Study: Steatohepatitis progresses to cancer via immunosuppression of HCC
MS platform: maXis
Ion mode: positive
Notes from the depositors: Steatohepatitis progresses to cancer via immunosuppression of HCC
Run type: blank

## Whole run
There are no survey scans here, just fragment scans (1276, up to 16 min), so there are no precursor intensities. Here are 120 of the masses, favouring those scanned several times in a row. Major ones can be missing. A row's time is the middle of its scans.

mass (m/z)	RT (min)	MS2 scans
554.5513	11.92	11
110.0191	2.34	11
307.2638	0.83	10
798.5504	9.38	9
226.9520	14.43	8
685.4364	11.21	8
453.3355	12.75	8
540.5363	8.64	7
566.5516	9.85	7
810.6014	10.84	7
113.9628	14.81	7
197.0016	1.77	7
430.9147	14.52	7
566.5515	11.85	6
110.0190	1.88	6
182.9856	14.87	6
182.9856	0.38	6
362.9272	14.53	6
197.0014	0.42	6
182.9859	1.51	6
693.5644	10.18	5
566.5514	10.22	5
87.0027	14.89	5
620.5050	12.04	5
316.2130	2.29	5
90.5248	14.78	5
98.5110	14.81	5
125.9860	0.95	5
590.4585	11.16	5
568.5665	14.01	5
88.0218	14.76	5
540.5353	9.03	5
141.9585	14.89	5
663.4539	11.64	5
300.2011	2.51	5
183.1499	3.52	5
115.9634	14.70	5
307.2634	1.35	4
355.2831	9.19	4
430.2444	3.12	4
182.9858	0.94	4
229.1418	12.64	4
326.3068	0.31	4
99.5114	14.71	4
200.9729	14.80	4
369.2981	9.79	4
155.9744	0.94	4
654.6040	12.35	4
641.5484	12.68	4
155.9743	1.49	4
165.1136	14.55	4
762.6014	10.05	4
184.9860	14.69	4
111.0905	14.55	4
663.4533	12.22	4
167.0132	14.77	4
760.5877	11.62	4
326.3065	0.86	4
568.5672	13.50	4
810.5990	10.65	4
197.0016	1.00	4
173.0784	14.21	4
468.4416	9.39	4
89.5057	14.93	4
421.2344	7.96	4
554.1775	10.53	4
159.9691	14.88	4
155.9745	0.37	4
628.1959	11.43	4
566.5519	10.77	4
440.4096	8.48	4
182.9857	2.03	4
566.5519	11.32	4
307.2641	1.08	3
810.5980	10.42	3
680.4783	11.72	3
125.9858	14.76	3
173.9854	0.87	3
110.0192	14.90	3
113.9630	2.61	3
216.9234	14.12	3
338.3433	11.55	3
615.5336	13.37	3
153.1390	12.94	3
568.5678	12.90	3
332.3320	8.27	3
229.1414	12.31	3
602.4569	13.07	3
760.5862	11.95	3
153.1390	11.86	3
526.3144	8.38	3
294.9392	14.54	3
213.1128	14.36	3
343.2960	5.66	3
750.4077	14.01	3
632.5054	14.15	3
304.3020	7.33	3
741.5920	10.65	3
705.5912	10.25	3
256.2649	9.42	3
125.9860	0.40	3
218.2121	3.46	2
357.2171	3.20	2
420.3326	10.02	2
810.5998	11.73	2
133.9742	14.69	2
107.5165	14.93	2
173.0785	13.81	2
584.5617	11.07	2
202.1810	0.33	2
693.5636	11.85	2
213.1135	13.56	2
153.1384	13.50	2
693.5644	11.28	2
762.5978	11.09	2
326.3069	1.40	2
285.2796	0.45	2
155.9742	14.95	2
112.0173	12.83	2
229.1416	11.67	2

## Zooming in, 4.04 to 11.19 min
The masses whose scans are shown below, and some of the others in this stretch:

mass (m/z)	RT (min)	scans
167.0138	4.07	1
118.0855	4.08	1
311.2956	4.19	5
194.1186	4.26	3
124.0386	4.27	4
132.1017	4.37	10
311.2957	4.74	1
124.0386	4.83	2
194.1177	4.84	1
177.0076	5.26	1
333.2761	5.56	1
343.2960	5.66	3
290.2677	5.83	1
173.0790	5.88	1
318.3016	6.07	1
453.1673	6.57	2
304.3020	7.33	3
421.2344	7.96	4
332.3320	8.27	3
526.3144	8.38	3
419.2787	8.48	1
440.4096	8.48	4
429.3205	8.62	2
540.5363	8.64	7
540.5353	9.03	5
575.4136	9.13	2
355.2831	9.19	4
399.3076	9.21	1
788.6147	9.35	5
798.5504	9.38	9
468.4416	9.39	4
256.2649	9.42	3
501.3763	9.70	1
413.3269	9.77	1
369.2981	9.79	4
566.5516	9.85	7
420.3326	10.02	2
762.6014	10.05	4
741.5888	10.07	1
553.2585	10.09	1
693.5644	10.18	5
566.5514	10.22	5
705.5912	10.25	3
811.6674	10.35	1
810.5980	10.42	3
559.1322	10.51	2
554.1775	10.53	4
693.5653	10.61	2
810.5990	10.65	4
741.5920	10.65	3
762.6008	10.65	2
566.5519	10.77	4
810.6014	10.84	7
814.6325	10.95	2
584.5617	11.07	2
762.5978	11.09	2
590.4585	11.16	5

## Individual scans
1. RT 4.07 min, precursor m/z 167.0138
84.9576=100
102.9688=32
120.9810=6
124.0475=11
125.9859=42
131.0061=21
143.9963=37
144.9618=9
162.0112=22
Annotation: Reads as manganese adduct ion (MnC6H10NO+). Confidence 0.63.

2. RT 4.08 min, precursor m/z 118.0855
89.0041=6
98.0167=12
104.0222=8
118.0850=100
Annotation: Tentative composition C5H12NO2+. A better scan would help confirm this.

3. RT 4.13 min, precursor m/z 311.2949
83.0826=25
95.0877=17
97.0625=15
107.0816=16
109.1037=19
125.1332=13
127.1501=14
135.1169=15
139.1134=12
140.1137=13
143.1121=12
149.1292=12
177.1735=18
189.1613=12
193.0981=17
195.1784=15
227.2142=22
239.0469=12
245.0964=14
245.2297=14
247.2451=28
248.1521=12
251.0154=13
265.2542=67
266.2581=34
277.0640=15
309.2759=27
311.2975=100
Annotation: Likely the lipid FA 18:1 ethyl ester (C20H38O2, [M+H]+). Much of the strong signal is not assigned to this ion.

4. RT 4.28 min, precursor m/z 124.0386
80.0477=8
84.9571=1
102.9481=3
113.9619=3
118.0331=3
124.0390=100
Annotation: Composition C6H6NO2+; not identified further. A better scan would help confirm this.

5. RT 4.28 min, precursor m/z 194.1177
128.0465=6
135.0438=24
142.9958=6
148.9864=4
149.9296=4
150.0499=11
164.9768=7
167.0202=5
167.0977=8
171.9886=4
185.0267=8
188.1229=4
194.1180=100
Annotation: Tentative composition C11H16NO2+.

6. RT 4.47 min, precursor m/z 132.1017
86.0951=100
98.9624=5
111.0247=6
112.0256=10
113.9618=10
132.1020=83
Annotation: [M+H]+ of C6H13NO2; a weak lead is Leucine, CC(C)CC(N)C(=O)O or something close to it. Confidence 0.64. Class: Carboxylic acids and derivatives.
Peaks: 132.1020: precursor; 86.0951: C5H12N+ (CH2O2 lost)

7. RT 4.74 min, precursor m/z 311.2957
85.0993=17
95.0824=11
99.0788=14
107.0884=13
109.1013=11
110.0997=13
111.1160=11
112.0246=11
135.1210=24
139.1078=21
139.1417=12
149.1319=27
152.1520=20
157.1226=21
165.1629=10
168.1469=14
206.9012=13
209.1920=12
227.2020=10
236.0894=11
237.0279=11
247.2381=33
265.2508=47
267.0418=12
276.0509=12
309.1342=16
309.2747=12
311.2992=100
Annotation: By mass alone: 111.1160 C8H15+. No formula scored well. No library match.

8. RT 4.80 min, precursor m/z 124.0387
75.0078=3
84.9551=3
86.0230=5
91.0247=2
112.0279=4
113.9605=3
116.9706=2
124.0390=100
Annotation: Tentative composition C6H6NO2+.

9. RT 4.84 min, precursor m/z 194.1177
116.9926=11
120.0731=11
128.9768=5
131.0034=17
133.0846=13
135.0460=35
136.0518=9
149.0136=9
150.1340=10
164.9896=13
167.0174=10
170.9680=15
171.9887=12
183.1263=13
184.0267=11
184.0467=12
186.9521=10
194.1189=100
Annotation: Tentative composition C11H16NO2+. A better scan would help confirm this. Much of the strong signal is not assigned to this ion.

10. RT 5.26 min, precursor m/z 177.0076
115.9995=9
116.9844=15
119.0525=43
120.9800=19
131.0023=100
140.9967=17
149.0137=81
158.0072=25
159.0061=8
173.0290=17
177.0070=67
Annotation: Precursor loses CO to 149.0137, CH2O2 to 131.0023. No formula scored well. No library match.

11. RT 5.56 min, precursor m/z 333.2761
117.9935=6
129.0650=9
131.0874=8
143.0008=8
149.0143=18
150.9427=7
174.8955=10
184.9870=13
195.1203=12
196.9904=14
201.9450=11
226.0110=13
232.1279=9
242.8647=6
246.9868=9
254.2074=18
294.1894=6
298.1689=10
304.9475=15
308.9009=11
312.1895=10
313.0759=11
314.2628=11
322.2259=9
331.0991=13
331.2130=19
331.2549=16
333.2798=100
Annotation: Tentative composition C20H38NaO2+. Another ion of the same compound would help confirm this. Much of the strong signal is not assigned to this ion.

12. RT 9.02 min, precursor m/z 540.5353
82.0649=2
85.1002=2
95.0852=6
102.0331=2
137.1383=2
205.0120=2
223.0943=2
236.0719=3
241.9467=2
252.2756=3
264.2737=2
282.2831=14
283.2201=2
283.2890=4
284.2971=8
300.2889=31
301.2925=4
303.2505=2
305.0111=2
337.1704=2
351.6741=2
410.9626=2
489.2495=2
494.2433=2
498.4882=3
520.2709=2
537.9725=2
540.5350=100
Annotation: Composition C34H70NO3+; not identified further. Confidence 0.95.
Peaks: 540.5350: precursor; 498.4882: C31H64NO3+ (C3H6 lost); 300.2889: C18H38NO2+; 284.2971: C18H38NO+; 95.0852: C7H11+; 85.1002: C6H13+; 82.0649: C5H8N+

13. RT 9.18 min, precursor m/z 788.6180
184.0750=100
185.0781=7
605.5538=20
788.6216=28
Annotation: Lipid: PC 36:1 (C44H86NO8P, [M+H]+). Sum composition; the individual chains are not resolved.
Peaks: 788.6216: precursor; 605.5538: C39H73O4+ (C5H14NO4P lost)

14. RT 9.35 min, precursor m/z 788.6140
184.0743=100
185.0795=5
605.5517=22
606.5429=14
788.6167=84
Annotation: [M+H]+ of PC 36:1, C44H86NO8P (rule-based lipid annotation).
Peaks: 788.6167: precursor; 605.5517: C39H73O4+ (C5H14NO4P lost)

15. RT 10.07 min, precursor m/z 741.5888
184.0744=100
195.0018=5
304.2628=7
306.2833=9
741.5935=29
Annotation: Tentative composition C42H82N2O6P+. Confidence 0.57.
Peaks: 741.5935: precursor; 304.2628: C20H34NO+

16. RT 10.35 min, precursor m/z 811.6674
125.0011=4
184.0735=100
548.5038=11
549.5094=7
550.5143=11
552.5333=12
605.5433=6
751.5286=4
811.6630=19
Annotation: Ion C47H92N2O6P+, likely [M+H]+ of C47H91N2O6P; structure open. Confidence 0.92.
Peaks: 811.6630: precursor; 552.5333: C35H70NO3+; 548.5038: C35H66NO3+; 125.0011: C2H6O4P+

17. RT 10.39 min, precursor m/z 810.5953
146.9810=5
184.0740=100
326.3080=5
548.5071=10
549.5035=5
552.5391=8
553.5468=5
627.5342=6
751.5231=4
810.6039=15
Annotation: Composition C44H86NNaO8P+; not identified further. Confidence 0.97. Class: Glycerophospholipids. Another ion of the same compound would help confirm this.
Peaks: 810.6039: precursor; 751.5231: C41H77NaO8P+ (C3H9N lost); 326.3080: C20H40NO2+; 146.9810: C2H5NaO4P+

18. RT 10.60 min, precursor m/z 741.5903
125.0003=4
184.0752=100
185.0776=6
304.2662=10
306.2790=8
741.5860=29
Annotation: Tentative composition C42H82N2O6P+. A better scan would help confirm this. Confidence 0.72.
Peaks: 741.5860: precursor; 306.2790: C20H36NO+; 304.2662: C20H34NO+; 184.0752: C12H10NO+; 125.0003: C2H6O4P+

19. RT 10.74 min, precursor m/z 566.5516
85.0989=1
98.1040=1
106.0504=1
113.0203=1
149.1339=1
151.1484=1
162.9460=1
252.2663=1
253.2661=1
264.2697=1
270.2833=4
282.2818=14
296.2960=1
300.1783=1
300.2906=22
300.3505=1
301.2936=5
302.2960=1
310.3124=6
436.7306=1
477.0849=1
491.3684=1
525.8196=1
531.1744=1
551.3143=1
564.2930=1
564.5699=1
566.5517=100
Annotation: Composition C36H72NO3+; not identified further. Confidence 1.00.
Peaks: 566.5517: precursor; 310.3124: C20H40NO+; 300.2906: C18H38NO2+; 296.2960: C19H38NO+; 282.2818: C18H36NO+; 264.2697: C18H34N+; 252.2663: C17H34N+; 151.1484: C11H19+; 149.1339: C11H17+; 106.0504: C3H8NO3+

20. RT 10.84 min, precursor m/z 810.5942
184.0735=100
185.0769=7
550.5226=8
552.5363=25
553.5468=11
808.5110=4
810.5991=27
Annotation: A weak lead: PC 38:4, C46H84NO8P, [M+H]+. Confidence 0.63.
Peaks: 810.5991: precursor; 552.5363: C35H70NO3+

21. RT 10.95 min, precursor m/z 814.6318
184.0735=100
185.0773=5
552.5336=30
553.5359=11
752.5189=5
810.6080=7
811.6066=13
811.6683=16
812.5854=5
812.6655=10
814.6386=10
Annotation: [M+H]+ of PC 38:2, C46H88NO8P. Confidence 0.90.
Peaks: 814.6386: precursor; 552.5336: C35H70NO3+; 184.0735: C5H15NO4P+

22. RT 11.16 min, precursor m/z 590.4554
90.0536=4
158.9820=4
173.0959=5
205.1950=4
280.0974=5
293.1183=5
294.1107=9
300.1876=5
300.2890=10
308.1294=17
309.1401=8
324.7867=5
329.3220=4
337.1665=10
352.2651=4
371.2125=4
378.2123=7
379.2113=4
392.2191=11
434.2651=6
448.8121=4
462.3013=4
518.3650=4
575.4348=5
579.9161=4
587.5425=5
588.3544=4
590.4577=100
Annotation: By mass alone: 90.0536 C3H8NO2+. Ranked ion formulas (unconfirmed): C32H65NO6P+, score 0.35; C39H60NO3+, score 0.09. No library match.

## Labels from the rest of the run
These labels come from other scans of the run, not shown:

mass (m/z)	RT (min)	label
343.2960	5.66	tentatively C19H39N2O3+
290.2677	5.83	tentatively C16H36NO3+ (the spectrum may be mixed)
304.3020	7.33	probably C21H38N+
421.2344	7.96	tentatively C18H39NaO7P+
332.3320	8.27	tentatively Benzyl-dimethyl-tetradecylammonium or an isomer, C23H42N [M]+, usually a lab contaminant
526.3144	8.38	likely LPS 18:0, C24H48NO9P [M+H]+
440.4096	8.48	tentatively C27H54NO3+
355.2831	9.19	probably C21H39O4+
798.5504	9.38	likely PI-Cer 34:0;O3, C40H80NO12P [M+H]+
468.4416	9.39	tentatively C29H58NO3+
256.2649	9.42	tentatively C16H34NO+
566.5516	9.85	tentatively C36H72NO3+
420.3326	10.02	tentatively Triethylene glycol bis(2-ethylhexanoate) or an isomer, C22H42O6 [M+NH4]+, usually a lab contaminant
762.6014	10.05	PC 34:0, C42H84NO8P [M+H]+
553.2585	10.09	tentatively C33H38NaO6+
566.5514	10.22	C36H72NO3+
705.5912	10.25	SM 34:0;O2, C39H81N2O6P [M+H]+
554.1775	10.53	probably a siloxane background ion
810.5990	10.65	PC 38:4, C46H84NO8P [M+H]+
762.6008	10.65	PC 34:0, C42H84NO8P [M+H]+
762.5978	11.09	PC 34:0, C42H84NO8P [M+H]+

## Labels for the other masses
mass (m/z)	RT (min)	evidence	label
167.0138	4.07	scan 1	probably a manganese adduct ion
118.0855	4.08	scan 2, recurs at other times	tentatively C5H12NO2+ (perhaps background, or a peak's tail)
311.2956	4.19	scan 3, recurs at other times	likely FA 18:1 ethyl ester, C20H38O2 [M+H]+ (the spectrum may be mixed) (perhaps background, or a peak's tail)
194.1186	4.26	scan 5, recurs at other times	tentatively C11H16NO2+ (perhaps background, or a peak's tail)
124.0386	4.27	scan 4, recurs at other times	probably C6H6NO2+ (perhaps background, or a peak's tail)
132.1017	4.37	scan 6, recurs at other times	tentatively Leucine or an isomer, C6H13NO2 [M+H]+ (perhaps background, or a peak's tail)
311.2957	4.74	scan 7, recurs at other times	unknown (perhaps background, or a peak's tail)
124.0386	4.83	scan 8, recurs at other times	tentatively C6H6NO2+ (perhaps background, or a peak's tail)
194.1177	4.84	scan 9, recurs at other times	tentatively C11H16NO2+ (the spectrum may be mixed) (perhaps background, or a peak's tail)
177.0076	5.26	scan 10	unknown
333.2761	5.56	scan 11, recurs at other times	tentatively C20H38NaO2+ (the spectrum may be mixed) (perhaps background, or a peak's tail)
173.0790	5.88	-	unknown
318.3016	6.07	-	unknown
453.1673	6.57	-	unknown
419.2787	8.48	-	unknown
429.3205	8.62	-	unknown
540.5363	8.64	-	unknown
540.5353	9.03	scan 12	C34H70NO3+
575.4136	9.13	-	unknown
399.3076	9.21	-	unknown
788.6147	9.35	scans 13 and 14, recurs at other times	PC 36:1, C44H86NO8P [M+H]+ (perhaps background, or a peak's tail)
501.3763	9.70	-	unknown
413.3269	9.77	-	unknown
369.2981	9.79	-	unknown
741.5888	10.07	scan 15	tentatively C42H82N2O6P+
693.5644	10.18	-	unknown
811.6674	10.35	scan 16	probably C47H91N2O6P [M+H]+
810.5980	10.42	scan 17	probably C44H86NNaO8P+
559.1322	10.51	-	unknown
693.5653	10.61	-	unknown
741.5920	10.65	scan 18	tentatively C42H82N2O6P+
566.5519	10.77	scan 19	C36H72NO3+
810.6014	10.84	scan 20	tentatively PC 38:4, C46H84NO8P [M+H]+
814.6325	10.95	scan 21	PC 38:2, C46H88NO8P [M+H]+
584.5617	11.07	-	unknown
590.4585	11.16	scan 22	unknown